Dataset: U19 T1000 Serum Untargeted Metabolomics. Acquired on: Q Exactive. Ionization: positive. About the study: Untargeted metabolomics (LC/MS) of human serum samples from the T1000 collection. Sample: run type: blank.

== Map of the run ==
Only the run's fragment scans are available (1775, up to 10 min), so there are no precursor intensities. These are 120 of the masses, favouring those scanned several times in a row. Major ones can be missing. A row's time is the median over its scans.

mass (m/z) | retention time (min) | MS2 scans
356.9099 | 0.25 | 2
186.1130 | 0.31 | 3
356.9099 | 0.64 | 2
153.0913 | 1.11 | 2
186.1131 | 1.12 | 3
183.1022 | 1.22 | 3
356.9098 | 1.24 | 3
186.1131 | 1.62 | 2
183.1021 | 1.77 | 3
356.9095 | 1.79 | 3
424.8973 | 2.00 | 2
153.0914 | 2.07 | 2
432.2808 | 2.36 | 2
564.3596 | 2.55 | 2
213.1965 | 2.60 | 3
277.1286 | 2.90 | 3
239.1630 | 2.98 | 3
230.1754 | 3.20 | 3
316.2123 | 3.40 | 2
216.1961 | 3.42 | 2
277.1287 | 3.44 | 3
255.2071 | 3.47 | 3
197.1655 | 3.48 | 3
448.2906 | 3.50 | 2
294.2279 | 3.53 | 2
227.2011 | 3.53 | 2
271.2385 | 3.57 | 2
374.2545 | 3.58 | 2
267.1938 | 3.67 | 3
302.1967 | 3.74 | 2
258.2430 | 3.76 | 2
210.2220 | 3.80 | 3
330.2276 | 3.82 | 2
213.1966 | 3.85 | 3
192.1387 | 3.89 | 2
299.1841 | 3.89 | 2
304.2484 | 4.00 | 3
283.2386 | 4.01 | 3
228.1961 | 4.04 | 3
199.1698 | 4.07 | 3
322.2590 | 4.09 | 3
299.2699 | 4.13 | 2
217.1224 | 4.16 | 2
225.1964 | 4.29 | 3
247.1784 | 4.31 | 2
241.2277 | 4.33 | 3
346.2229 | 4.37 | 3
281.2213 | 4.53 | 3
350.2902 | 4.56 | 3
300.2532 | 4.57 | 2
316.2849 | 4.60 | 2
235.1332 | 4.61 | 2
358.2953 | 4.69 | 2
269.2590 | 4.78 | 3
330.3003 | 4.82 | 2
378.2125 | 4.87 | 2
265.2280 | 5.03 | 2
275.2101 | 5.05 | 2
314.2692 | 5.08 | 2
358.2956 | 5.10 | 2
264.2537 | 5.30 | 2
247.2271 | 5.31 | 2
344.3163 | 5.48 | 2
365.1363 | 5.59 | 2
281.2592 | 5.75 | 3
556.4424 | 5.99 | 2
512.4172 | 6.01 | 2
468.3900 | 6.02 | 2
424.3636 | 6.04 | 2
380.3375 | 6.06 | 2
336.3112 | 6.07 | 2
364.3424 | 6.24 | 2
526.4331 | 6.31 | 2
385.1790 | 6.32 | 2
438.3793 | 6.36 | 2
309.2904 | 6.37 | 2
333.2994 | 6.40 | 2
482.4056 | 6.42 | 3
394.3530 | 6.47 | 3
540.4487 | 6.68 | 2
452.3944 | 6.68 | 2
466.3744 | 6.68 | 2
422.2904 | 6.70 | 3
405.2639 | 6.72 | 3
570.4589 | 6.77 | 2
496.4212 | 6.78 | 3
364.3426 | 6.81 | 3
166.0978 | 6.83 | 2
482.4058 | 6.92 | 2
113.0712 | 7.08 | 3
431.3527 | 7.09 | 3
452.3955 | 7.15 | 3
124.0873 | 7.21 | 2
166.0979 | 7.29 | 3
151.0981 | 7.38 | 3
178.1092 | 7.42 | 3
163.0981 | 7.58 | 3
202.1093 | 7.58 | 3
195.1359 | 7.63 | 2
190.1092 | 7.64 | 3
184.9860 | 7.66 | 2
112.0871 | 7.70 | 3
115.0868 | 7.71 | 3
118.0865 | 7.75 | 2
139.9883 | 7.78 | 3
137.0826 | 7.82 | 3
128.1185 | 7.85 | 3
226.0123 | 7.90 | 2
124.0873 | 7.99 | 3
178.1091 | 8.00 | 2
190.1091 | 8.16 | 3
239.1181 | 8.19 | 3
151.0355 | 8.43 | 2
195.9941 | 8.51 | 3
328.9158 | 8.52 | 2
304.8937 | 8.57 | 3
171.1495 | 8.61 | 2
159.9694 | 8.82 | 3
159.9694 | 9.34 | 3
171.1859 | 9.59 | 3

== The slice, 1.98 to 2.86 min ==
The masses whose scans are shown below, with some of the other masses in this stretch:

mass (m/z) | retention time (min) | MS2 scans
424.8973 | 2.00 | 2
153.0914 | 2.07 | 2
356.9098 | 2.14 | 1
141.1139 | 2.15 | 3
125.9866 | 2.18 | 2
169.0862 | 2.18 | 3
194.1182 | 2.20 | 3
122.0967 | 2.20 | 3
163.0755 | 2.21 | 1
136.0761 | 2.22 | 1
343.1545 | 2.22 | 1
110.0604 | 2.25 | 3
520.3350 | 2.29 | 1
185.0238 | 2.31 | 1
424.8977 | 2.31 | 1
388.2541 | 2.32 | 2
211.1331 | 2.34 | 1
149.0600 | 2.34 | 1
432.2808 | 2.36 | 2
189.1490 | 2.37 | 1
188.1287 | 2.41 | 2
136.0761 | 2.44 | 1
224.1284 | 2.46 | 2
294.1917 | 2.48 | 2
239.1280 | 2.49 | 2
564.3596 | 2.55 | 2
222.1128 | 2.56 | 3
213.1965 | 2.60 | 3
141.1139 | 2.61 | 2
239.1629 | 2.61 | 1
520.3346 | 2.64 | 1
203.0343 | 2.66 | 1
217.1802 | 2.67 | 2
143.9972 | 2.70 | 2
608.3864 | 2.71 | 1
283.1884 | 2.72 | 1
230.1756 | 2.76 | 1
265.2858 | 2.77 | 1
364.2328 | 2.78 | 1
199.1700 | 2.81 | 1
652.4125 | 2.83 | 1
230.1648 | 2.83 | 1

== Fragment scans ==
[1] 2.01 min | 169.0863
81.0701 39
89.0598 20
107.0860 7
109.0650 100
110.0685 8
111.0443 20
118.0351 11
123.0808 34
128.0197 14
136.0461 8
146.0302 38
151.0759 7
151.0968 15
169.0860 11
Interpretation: Ion C9H13O3+, likely [M+H]+ of C9H12O3; structure open.
Fragment ions:
  169.0860 = C9H13O3+ (precursor)
  151.0759 = C9H11O2+ (H2O lost)
  111.0443 = C6H7O2+ (C3H6O lost)
  109.0650 = C7H9O+ (C2H4O2 lost)
  107.0860 = C8H11+ (CH2O3 lost)
  89.0598 = C4H9O2+ (C5H4O lost)
  81.0701 = C6H9+ (C3H4O3 lost)
Chance of each structure for C9H12O3 [M+H]+:
  0.13 3,5-dimethyl-5-(2-oxopropyl)furan-2-one, CC(=O)CC1(C)C=C(C)C(=O)O1
  0.08 3-methyl-2-(3-oxobutyl)-2H-furan-5-one, CC(=O)CCC1OC(=O)C=C1C
  0.07 CC(=O)CCC1=C(C)COC1=O (in silico)
  0.03 CC(=O)CC1OC(=O)C(C)=C1C (in silico)
  0.69 not listed

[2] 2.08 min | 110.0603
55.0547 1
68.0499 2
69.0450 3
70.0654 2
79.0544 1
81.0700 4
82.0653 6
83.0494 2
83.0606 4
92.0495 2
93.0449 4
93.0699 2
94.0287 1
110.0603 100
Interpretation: Ion formula C6H8NO+; adduct and structure open.

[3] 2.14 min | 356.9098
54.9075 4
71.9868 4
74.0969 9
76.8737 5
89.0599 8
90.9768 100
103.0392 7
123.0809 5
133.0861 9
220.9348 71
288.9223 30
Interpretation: Small ions: 133.0861 C6H13O3+, 103.0392 C4H7O3+, 89.0599 C4H9O2+, 74.0969 C4H12N+.

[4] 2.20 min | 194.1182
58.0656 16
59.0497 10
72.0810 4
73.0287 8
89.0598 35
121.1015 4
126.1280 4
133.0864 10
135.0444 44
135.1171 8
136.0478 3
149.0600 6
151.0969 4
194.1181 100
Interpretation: Ion formula C11H16NO2+; adduct and structure open.
Fragment ions:
  194.1181 = C11H16NO2+ (precursor)
  149.0600 = C9H9O2+ (C2H7N lost)
  135.1171 = C10H15+ (CHNO2 lost)
  135.0444 = C8H7O2+ (C3H9N lost)
  121.1015 = C9H13+ (C2H3NO2 lost)
  73.0287 = C3H5O2+
  72.0810 = C4H10N+
  59.0497 = C3H7O+
  58.0656 = C3H8N+
Chance of each structure:
  0.22 (3-carboxyphenyl)methyl-trimethylazanium, C[N+](C)(C)Cc1cccc(C(=O)O)c1 as [M]+
  0.17 (4-carboxyphenyl)methyl-trimethylazanium, C[N+](C)(C)Cc1ccc(C(=O)O)cc1 as [M]+
  0.11 1,3-Benzodioxolylbutanamine, CCC(N)Cc1ccc2c(c1)OCO2 as [M+H]+
  0.03 C[N+](C)(C)CC(=O)c1ccc(O)cc1 as [M]+ (in silico)
  0.47 not listed

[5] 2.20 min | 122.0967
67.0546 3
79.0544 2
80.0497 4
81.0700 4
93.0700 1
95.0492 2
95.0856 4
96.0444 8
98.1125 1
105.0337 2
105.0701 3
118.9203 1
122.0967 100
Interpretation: Ion formula C8H12N+; adduct and structure open.
Fragment ions:
  122.0967 = C8H12N+ (precursor)
  105.0701 = C8H9+ (NH3 lost)
  95.0856 = C7H11+ (HCN lost)
  93.0700 = C7H9+ (CH3N lost)
  81.0700 = C6H9+ (C2H3N lost)
  80.0497 = C5H6N+ (C3H6 lost)
  79.0544 = C6H7+ (C2H5N lost)
  67.0546 = C5H7+ (C3H5N lost)

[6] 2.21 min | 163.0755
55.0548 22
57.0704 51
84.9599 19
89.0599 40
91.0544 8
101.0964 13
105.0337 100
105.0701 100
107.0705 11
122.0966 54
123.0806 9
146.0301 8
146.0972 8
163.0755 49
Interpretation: Ion formula C10H11O2+; adduct and structure open. Possibly formed in the source.
Fragment ions:
  163.0755 = C10H11O2+ (precursor)
  105.0701 = C8H9+ (C2H2O2 lost)
  105.0337 = C7H5O+ (C3H6O lost)
  91.0544 = C7H7+ (C3H4O2 lost)
  55.0548 = C4H7+

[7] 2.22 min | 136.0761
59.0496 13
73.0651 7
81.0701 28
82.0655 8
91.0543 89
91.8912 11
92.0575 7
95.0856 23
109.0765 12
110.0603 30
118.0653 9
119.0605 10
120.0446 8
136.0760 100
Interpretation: Ion formula C8H10NO+; adduct and structure open.
Fragment ions:
  136.0760 = C8H10NO+ (precursor)
  120.0446 = C7H6NO+ (CH4 lost)
  118.0653 = C8H8N+ (H2O lost)
  110.0603 = C6H8NO+ (C2H2 lost)
  91.0543 = C7H7+ (CH3NO lost)
  82.0655 = C5H8N+ (C3H2O lost)
  81.0701 = C6H9+ (C2HNO lost)
  59.0496 = C3H7O+ (C5H3N lost)

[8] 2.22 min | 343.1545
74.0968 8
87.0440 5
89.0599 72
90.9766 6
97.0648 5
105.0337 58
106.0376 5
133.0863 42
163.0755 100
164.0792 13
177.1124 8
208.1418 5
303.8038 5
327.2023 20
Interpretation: [M+H]+ of C20H22O5; best candidate, uncertain: Di(propylene glycol) dibenzoate, CC(COCC(C)OC(=O)c1ccccc1)OC(=O)c1ccccc1.
Fragment ions:
  163.0755 = C10H11O2+
  105.0337 = C7H5O+
  97.0648 = C6H9O+
  87.0440 = C4H7O2+
Chance of each structure for C20H22O5 [M+H]+:
  0.57 Di(propylene glycol) dibenzoate, CC(COCC(C)OC(=O)c1ccccc1)OC(=O)c1ccccc1
  0.25 2-(2-benzoyloxypropoxy)propyl benzoate, CC(COC(=O)c1ccccc1)OCC(C)OC(=O)c1ccccc1
  0.10 3-(3-benzoyloxypropoxy)propyl benzoate, O=C(OCCCOCCCOC(=O)c1ccccc1)c1ccccc1
  0.08 not listed

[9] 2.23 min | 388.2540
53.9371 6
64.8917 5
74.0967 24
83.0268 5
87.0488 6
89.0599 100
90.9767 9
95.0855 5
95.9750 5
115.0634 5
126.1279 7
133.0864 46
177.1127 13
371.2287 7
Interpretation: Ion formula C16H38NO9+; adduct and structure open. Likely class: Organooxygen compounds.
Fragment ions:
  371.2287 = C16H35O9+ (NH3 lost)
  177.1127 = C8H17O4+
  133.0864 = C6H13O3+
  95.0855 = C7H11+
  89.0599 = C4H9O2+

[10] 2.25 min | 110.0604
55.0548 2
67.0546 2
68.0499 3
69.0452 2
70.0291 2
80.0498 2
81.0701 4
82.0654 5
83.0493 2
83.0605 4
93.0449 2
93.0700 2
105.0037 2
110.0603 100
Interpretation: Ion formula C6H8NO+; adduct and structure open.
Fragment ions:
  110.0603 = C6H8NO+ (precursor)
  83.0493 = C5H7O+ (HCN lost)
  82.0654 = C5H8N+ (CO lost)
  80.0498 = C5H6N+ (CH2O lost)
  70.0291 = C3H4NO+ (C3H4 lost)
  68.0499 = C4H6N+ (C2H2O lost)
  67.0546 = C5H7+ (HNCO lost)
  55.0548 = C4H7+ (C2HNO lost)

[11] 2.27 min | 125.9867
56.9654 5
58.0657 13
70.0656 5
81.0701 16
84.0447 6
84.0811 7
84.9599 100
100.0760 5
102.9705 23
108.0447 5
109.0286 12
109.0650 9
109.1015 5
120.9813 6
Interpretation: Reads as calcium adduct ion (CaC3H4NO2+).

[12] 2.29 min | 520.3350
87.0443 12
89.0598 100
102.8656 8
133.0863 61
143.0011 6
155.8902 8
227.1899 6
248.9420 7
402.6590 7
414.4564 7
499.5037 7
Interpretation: Small ions: 133.0863 C6H13O3+, 89.0598 C4H9O2+, 87.0443 C4H7O2+.

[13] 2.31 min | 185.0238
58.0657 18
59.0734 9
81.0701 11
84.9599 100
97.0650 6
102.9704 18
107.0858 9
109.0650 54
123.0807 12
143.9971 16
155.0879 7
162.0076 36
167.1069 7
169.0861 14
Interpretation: Likely inorganic or metal-containing ion. A better scan would help confirm this.

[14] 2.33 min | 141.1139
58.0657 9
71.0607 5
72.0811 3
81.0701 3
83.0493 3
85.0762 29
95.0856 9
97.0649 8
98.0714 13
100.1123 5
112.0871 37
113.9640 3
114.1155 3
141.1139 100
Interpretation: Ion C6H13N4+, likely [M+H]+ of C6H12N4; structure open.
Fragment ions:
  141.1139 = C6H13N4+ (precursor)
  112.0871 = C5H10N3+ (CH3N lost)
  98.0714 = C4H8N3+ (C2H5N lost)
  85.0762 = C4H9N2+ (C2H4N2 lost)
  72.0811 = C4H10N+ (C2H3N3 lost)
  71.0607 = C3H7N2+ (C3H6N2 lost)
  58.0657 = C3H8N+ (C3H5N3 lost)

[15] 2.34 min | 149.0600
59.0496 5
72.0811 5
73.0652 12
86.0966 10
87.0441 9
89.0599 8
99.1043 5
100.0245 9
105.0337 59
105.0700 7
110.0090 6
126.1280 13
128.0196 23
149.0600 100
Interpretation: Mass differences fit CO2 to 105.0700. Small ions: 105.0700 C8H9+, 86.0966 C5H12N+, 73.0652 C4H9O+, 72.0811 C4H10N+.

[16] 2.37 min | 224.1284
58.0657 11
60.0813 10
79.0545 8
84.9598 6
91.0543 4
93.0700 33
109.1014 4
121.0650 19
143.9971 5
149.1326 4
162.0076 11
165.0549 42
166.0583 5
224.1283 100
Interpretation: Ion formula C12H18NO3+; adduct and structure open.
Fragment ions:
  224.1283 = C12H18NO3+ (precursor)
  165.0549 = C9H9O3+ (C3H9N lost)
  149.1326 = C11H17+ (CHNO3 lost)
  121.0650 = C8H9O+
  109.1014 = C8H13+
  93.0700 = C7H9+
  91.0543 = C7H7+
  79.0545 = C6H7+
  60.0813 = C3H10N+
  58.0657 = C3H8N+

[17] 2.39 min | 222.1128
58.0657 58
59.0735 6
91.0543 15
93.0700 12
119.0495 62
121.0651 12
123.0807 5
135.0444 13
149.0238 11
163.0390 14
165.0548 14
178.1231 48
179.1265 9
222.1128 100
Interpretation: Ion formula C12H16NO3+; adduct and structure open.
Fragment ions:
  222.1128 = C12H16NO3+ (precursor)
  178.1231 = C11H16NO+ (CO2 lost)
  165.0548 = C9H9O3+ (C3H7N lost)
  163.0390 = C9H7O3+ (C3H9N lost)
  149.0238 = C8H5O3+ (C4H11N lost)
  135.0444 = C8H7O2+ (C4H9NO lost)
  121.0651 = C8H9O+
  119.0495 = C8H7O+
  93.0700 = C7H9+
  91.0543 = C7H7+
  58.0657 = C3H8N+
Chance of each structure for C12H16NO3 [M]+:
  0.09 C[N+](C)(C)CC(=O)c1ccc(C(=O)O)cc1 (in silico)
  0.07 C[N+](C)(C)C(C(=O)O)C(=O)c1ccccc1 (in silico)
  0.84 not listed

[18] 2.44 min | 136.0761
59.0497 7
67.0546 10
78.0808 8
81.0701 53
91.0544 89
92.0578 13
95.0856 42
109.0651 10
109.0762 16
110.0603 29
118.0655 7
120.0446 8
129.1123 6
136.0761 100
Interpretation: Ion formula C8H10NO+; adduct and structure open.
Fragment ions:
  136.0761 = C8H10NO+ (precursor)
  120.0446 = C7H6NO+ (CH4 lost)
  118.0655 = C8H8N+ (H2O lost)
  110.0603 = C6H8NO+ (C2H2 lost)
  109.0651 = C7H9O+ (HCN lost)
  91.0544 = C7H7+ (CH3NO lost)
  81.0701 = C6H9+ (C2HNO lost)
  67.0546 = C5H7+ (C3H3NO lost)
  59.0497 = C3H7O+ (C5H3N lost)

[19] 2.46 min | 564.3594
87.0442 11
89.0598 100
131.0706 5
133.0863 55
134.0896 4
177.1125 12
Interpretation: Tentative: dodecaethylene glycol (C24H50O13, [M+NH4]+), OCCOCCOCCOCCOCCOCCOCCOCCOCCOCCOCCOCCO, or a close isomer. Class: Organic oxygen compounds > Organooxygen compounds.
Fragment ions:
  177.1125 = C8H17O4+
  133.0863 = C6H13O3+
  131.0706 = C6H11O3+
  89.0598 = C4H9O2+
  87.0442 = C4H7O2+

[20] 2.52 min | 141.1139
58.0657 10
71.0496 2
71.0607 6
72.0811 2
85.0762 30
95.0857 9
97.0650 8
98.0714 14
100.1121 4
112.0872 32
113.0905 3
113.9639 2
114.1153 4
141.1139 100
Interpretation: Ion C6H13N4+, likely [M+H]+ of C6H12N4; structure open.
Fragment ions:
  141.1139 = C6H13N4+ (precursor)
  112.0872 = C5H10N3+ (CH3N lost)
  98.0714 = C4H8N3+ (C2H5N lost)
  85.0762 = C4H9N2+ (C2H4N2 lost)
  72.0811 = C4H10N+ (C2H3N3 lost)
  71.0607 = C3H7N2+ (C3H6N2 lost)
  58.0657 = C3H8N+ (C3H5N3 lost)

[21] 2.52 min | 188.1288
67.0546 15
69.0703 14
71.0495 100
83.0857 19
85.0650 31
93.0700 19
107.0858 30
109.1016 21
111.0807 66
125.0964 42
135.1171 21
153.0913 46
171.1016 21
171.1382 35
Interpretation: Ion formula C9H18NO3+; adduct and structure open.
Fragment ions:
  171.1016 = C9H15O3+ (NH3 lost)
  153.0913 = C9H13O2+ (H2O + NH3 lost)
  125.0964 = C8H13O+ (CH5NO2 lost)
  111.0807 = C7H11O+ (C2H7NO2 lost)
  109.1016 = C8H13+ (CH5NO3 lost)
  107.0858 = C8H11+
  93.0700 = C7H9+
  85.0650 = C5H9O+
  83.0857 = C6H11+
  71.0495 = C4H7O+
  69.0703 = C5H9+
  67.0546 = C5H7+

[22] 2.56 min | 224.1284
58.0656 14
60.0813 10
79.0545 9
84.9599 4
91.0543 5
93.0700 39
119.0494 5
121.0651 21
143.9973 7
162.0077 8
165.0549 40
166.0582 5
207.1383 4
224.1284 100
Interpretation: Ion formula C12H18NO3+; adduct and structure open.
Fragment ions:
  224.1284 = C12H18NO3+ (precursor)
  165.0549 = C9H9O3+ (C3H9N lost)
  121.0651 = C8H9O+
  119.0494 = C8H7O+
  93.0700 = C7H9+
  91.0543 = C7H7+
  79.0545 = C6H7+
  60.0813 = C3H10N+
  58.0656 = C3H8N+
Chance of each structure for C12H18NO3 [M]+:
  0.10 tyrosine betaine, C[N+](C)(C)C(Cc1ccc(O)cc1)C(=O)O
  0.05 C[N+](C)(C)CC(OC(=O)O)c1ccccc1 (in silico)
  0.85 not listed

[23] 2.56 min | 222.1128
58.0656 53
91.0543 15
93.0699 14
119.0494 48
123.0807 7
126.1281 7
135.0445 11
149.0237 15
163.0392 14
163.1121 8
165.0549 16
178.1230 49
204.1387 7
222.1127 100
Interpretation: Ion formula C12H16NO3+; adduct and structure open.
Fragment ions:
  222.1127 = C12H16NO3+ (precursor)
  178.1230 = C11H16NO+ (CO2 lost)
  165.0549 = C9H9O3+ (C3H7N lost)
  163.1121 = C11H15O+ (CHNO2 lost)
  163.0392 = C9H7O3+ (C3H9N lost)
  149.0237 = C8H5O3+ (C4H11N lost)
  135.0445 = C8H7O2+ (C4H9NO lost)
  119.0494 = C8H7O+
  93.0699 = C7H9+
  91.0543 = C7H7+
  58.0656 = C3H8N+
Chance of each structure for C12H16NO3 [M]+:
  0.09 C[N+](C)(C)CC(=O)c1ccc(C(=O)O)cc1 (in silico)
  0.07 C[N+](C)(C)C(C(=O)O)C(=O)c1ccccc1 (in silico)
  0.84 not listed

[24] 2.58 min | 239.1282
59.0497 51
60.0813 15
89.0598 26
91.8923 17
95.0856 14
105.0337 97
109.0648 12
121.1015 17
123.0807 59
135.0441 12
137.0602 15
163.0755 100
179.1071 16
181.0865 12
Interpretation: Ion C13H19O4+, likely [M+H]+ of C13H18O4; structure open. Likely class: Benzene and substituted derivatives.
Fragment ions:
  181.0865 = C10H13O3+ (C3H6O lost)
  179.1071 = C11H15O2+ (C2H4O2 lost)
  163.0755 = C10H11O2+ (C3H8O2 lost)
  137.0602 = C8H9O2+
  135.0441 = C8H7O2+
  121.1015 = C9H13+
  109.0648 = C7H9O+
  105.0337 = C7H5O+
  95.0856 = C7H11+
  89.0598 = C4H9O2+
  59.0497 = C3H7O+
Chance of each structure for C13H18O4 [M+H]+:
  0.13 1-(2-hydroxypropoxy)propan-2-yl benzoate, CC(O)COCC(C)OC(=O)c1ccccc1
  0.04 2-(2-hydroxypropoxy)propyl benzoate, CC(O)COC(C)COC(=O)c1ccccc1
  0.03 1-(1-hydroxypropan-2-yloxy)propan-2-yl benzoate, CC(CO)OCC(C)OC(=O)c1ccccc1
  0.80 not listed

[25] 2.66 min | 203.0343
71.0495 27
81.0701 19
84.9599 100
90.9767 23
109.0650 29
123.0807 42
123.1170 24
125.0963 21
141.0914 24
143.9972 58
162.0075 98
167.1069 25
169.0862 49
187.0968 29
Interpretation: Reads as calcium adduct ion (CaC5H11N2O4+).

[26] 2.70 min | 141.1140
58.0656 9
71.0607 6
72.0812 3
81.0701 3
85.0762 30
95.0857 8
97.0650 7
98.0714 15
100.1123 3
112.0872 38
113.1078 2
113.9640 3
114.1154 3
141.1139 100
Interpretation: [M+H]+ of C6H12N4; probably Methenamine, C1N2CN3CN1CN(C2)C3 or a near isomer. Likely class: Diazinanes.
Fragment ions:
  141.1139 = C6H13N4+ (precursor)
  112.0872 = C5H10N3+ (CH3N lost)
  98.0714 = C4H8N3+ (C2H5N lost)
  85.0762 = C4H9N2+ (C2H4N2 lost)
  72.0812 = C4H10N+ (C2H3N3 lost)
  71.0607 = C3H7N2+ (C3H6N2 lost)
  58.0656 = C3H8N+ (C3H5N3 lost)
Chance of each structure for C6H12N4 [M+H]+:
  0.42 Methenamine, C1N2CN3CN1CN(C2)C3
  0.58 not listed

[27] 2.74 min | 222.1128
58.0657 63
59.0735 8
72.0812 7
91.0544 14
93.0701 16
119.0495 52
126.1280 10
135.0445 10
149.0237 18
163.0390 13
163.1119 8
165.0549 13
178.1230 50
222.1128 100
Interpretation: Ion formula C12H16NO3+; adduct and structure open.
Fragment ions:
  222.1128 = C12H16NO3+ (precursor)
  178.1230 = C11H16NO+ (CO2 lost)
  165.0549 = C9H9O3+ (C3H7N lost)
  163.1119 = C11H15O+ (CHNO2 lost)
  163.0390 = C9H7O3+ (C3H9N lost)
  149.0237 = C8H5O3+ (C4H11N lost)
  135.0445 = C8H7O2+ (C4H9NO lost)
  119.0495 = C8H7O+
  93.0701 = C7H9+
  91.0544 = C7H7+
  72.0812 = C4H10N+
  58.0657 = C3H8N+
Chance of each structure for C12H16NO3 [M]+:
  0.09 C[N+](C)(C)CC(=O)c1ccc(C(=O)O)cc1 (in silico)
  0.07 C[N+](C)(C)C(C(=O)O)C(=O)c1ccccc1 (in silico)
  0.84 not listed

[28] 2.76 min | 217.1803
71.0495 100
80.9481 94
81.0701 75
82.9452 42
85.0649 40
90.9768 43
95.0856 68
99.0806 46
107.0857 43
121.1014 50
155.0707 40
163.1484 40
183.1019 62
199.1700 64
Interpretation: Ion C12H25O3+, likely [M+H]+ of C12H24O3; structure open.
Fragment ions:
  199.1700 = C12H23O2+ (H2O lost)
  163.1484 = C12H19+ (3 H2O lost)
  121.1014 = C9H13+
  107.0857 = C8H11+
  99.0806 = C6H11O+
  95.0856 = C7H11+
  85.0649 = C5H9O+
  81.0701 = C6H9+
  71.0495 = C4H7O+

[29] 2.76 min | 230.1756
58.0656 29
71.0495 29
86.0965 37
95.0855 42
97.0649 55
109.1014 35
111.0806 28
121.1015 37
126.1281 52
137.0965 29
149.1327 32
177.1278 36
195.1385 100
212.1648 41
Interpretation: Ion formula C12H24NO3+; adduct and structure open.
Fragment ions:
  212.1648 = C12H22NO2+ (H2O lost)
  195.1385 = C12H19O2+ (H2O + NH3 lost)
  177.1278 = C12H17O+ (2 H2O + NH3 lost)
  149.1327 = C11H17+
  137.0965 = C9H13O+
  121.1015 = C9H13+
  111.0806 = C7H11O+
  109.1014 = C8H13+
  97.0649 = C6H9O+
  95.0855 = C7H11+
  71.0495 = C4H7O+

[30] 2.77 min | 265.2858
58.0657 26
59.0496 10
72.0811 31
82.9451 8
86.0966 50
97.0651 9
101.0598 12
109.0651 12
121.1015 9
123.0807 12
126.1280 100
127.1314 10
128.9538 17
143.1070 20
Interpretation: Small ions: 59.0496 C3H7O+, 58.0657 C3H8N+.

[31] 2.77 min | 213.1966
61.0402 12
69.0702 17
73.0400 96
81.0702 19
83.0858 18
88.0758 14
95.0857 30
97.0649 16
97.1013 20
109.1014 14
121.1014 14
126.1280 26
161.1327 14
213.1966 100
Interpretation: Ion C12H25N2O+, likely [M+H]+ of C12H24N2O; structure open.
Fragment ions:
  213.1966 = C12H25N2O+ (precursor)
  126.1280 = C8H16N+ (C4H9NO lost)
  121.1014 = C9H13+
  109.1014 = C8H13+
  97.1013 = C7H13+
  97.0649 = C6H9O+
  95.0857 = C7H11+
  88.0758 = C4H10NO+
  83.0858 = C6H11+
  81.0702 = C6H9+
  73.0400 = C2H5N2O+
  69.0702 = C5H9+
Chance of each structure for C12H24N2O [M+H]+:
  0.20 C=CCCCCCCCCCNC(N)=O (in silico)
  0.80 not listed

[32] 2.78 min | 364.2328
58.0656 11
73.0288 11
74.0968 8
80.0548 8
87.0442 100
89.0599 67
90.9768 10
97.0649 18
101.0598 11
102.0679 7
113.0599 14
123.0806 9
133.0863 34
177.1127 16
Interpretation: Ion formula probably C15H35NNaO7+. Another ion of the same compound would help confirm this.
Fragment ions:
  177.1127 = C8H17O4+
  133.0863 = C6H13O3+
  113.0599 = C6H9O2+
  101.0598 = C5H9O2+
  97.0649 = C6H9O+
  89.0599 = C4H9O2+
  87.0442 = C4H7O2+
  74.0968 = C4H12N+
  73.0288 = C3H5O2+
  58.0656 = C3H8N+

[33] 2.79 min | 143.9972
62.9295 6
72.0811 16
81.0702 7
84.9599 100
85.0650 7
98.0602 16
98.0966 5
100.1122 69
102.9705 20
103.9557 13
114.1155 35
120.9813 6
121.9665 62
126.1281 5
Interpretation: Not annotated.

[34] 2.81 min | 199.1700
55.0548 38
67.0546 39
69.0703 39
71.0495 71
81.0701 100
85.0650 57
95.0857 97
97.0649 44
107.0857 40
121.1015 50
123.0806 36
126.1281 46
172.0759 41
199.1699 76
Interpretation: Small ions: 126.1281 C8H16N+, 97.0649 C6H9O+, 95.0857 C7H11+, 85.0650 C5H9O+, 81.0701 C6H9+, 71.0495 C4H7O+, 69.0703 C5H9+, 67.0546 C5H7+, 55.0548 C4H7+.

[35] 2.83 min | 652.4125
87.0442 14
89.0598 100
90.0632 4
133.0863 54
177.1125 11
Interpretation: Tentative: HO-PEG14-OH (C28H58O15, [M+NH4]+), C(O)COCCOCCOCCOCCOCCOCCOCCOCCOCCOCCOCCOCCOCCO, or a close isomer.
Fragment ions:
  177.1125 = C8H17O4+
  133.0863 = C6H13O3+
  89.0598 = C4H9O2+
  87.0442 = C4H7O2+

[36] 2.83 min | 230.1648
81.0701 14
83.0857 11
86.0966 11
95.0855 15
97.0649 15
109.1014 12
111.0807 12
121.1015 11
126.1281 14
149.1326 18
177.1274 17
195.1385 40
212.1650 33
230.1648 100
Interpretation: Small ions: 149.1326 C11H17+, 126.1281 C8H16N+, 121.1015 C9H13+, 109.1014 C8H13+, 95.0855 C7H11+, 86.0966 C5H12N+, 83.0857 C6H11+, 81.0701 C6H9+.

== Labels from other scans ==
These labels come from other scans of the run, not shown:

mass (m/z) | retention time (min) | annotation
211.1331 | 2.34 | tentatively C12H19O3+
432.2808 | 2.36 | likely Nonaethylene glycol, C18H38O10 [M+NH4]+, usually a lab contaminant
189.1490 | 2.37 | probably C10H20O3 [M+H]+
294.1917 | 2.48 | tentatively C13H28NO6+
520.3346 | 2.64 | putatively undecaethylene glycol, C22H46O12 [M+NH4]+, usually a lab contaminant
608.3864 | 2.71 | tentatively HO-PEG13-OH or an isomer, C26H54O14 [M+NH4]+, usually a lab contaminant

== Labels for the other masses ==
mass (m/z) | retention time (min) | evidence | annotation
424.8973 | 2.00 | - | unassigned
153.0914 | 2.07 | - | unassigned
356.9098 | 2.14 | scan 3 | unassigned
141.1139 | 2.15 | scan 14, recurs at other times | probably C6H12N4 [M+H]+ (perhaps background, or a peak's tail)
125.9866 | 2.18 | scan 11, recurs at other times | probably a calcium adduct ion (perhaps background, or a peak's tail)
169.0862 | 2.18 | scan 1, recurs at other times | probably C9H12O3 [M+H]+ (perhaps background, or a peak's tail)
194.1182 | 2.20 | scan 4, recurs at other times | C11H16NO2+ (perhaps background, or a peak's tail)
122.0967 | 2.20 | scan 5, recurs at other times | C8H12N+ (perhaps background, or a peak's tail)
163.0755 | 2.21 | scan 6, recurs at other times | C10H11O2+ (perhaps background, or a peak's tail)
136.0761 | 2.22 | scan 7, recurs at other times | C8H10NO+ (perhaps background, or a peak's tail)
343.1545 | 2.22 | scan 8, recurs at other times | tentatively Di(propylene glycol) dibenzoate, C20H22O5 [M+H]+, usually a lab contaminant (perhaps background, or a peak's tail)
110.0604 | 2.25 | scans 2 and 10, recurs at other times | probably C6H8NO+ (perhaps background, or a peak's tail)
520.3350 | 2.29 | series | probably a PEG-type polymer or detergent, one of a series 44.026 Da apart in neutral mass
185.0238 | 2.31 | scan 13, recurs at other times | probably an inorganic or metal-containing ion (perhaps background, or a peak's tail)
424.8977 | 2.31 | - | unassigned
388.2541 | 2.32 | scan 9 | C16H38NO9+
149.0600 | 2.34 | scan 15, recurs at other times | unassigned (perhaps background, or a peak's tail)
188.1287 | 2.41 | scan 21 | C9H18NO3+
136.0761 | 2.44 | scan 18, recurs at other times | C8H10NO+ (perhaps background, or a peak's tail)
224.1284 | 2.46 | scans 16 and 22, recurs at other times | C12H18NO3+ (perhaps background, or a peak's tail)
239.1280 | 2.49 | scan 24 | probably C13H18O4 [M+H]+
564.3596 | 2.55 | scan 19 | tentatively dodecaethylene glycol or an isomer, C24H50O13 [M+NH4]+, usually a lab contaminant
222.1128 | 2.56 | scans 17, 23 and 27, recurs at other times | C12H16NO3+ (perhaps background, or a peak's tail)
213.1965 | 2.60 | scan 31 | probably C12H24N2O [M+H]+
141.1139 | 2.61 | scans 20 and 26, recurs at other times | likely Methenamine or an isomer, C6H12N4 [M+H]+, usually a lab contaminant (perhaps background, or a peak's tail)
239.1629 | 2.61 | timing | probably [M+Na]+ of the molecule that gives 217.1802 (C12H24O3)
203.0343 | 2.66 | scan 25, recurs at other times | probably a calcium adduct ion (perhaps background, or a peak's tail)
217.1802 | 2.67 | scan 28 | probably C12H24O3 [M+H]+
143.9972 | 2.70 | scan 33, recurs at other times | unassigned (perhaps background, or a peak's tail)
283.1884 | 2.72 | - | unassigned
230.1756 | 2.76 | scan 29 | C12H24NO3+
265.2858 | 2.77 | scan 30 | unassigned
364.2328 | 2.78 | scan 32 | tentatively C15H35NNaO7+
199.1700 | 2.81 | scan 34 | unassigned
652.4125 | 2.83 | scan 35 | tentatively HO-PEG14-OH or an isomer, C28H58O15 [M+NH4]+, usually a lab contaminant
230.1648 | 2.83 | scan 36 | unassigned

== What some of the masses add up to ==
- At 2.67 min, 2 masses probably come from one molecule, C12H24O3: 217.1802 [M+H]+ and 239.1629 [M+Na]+.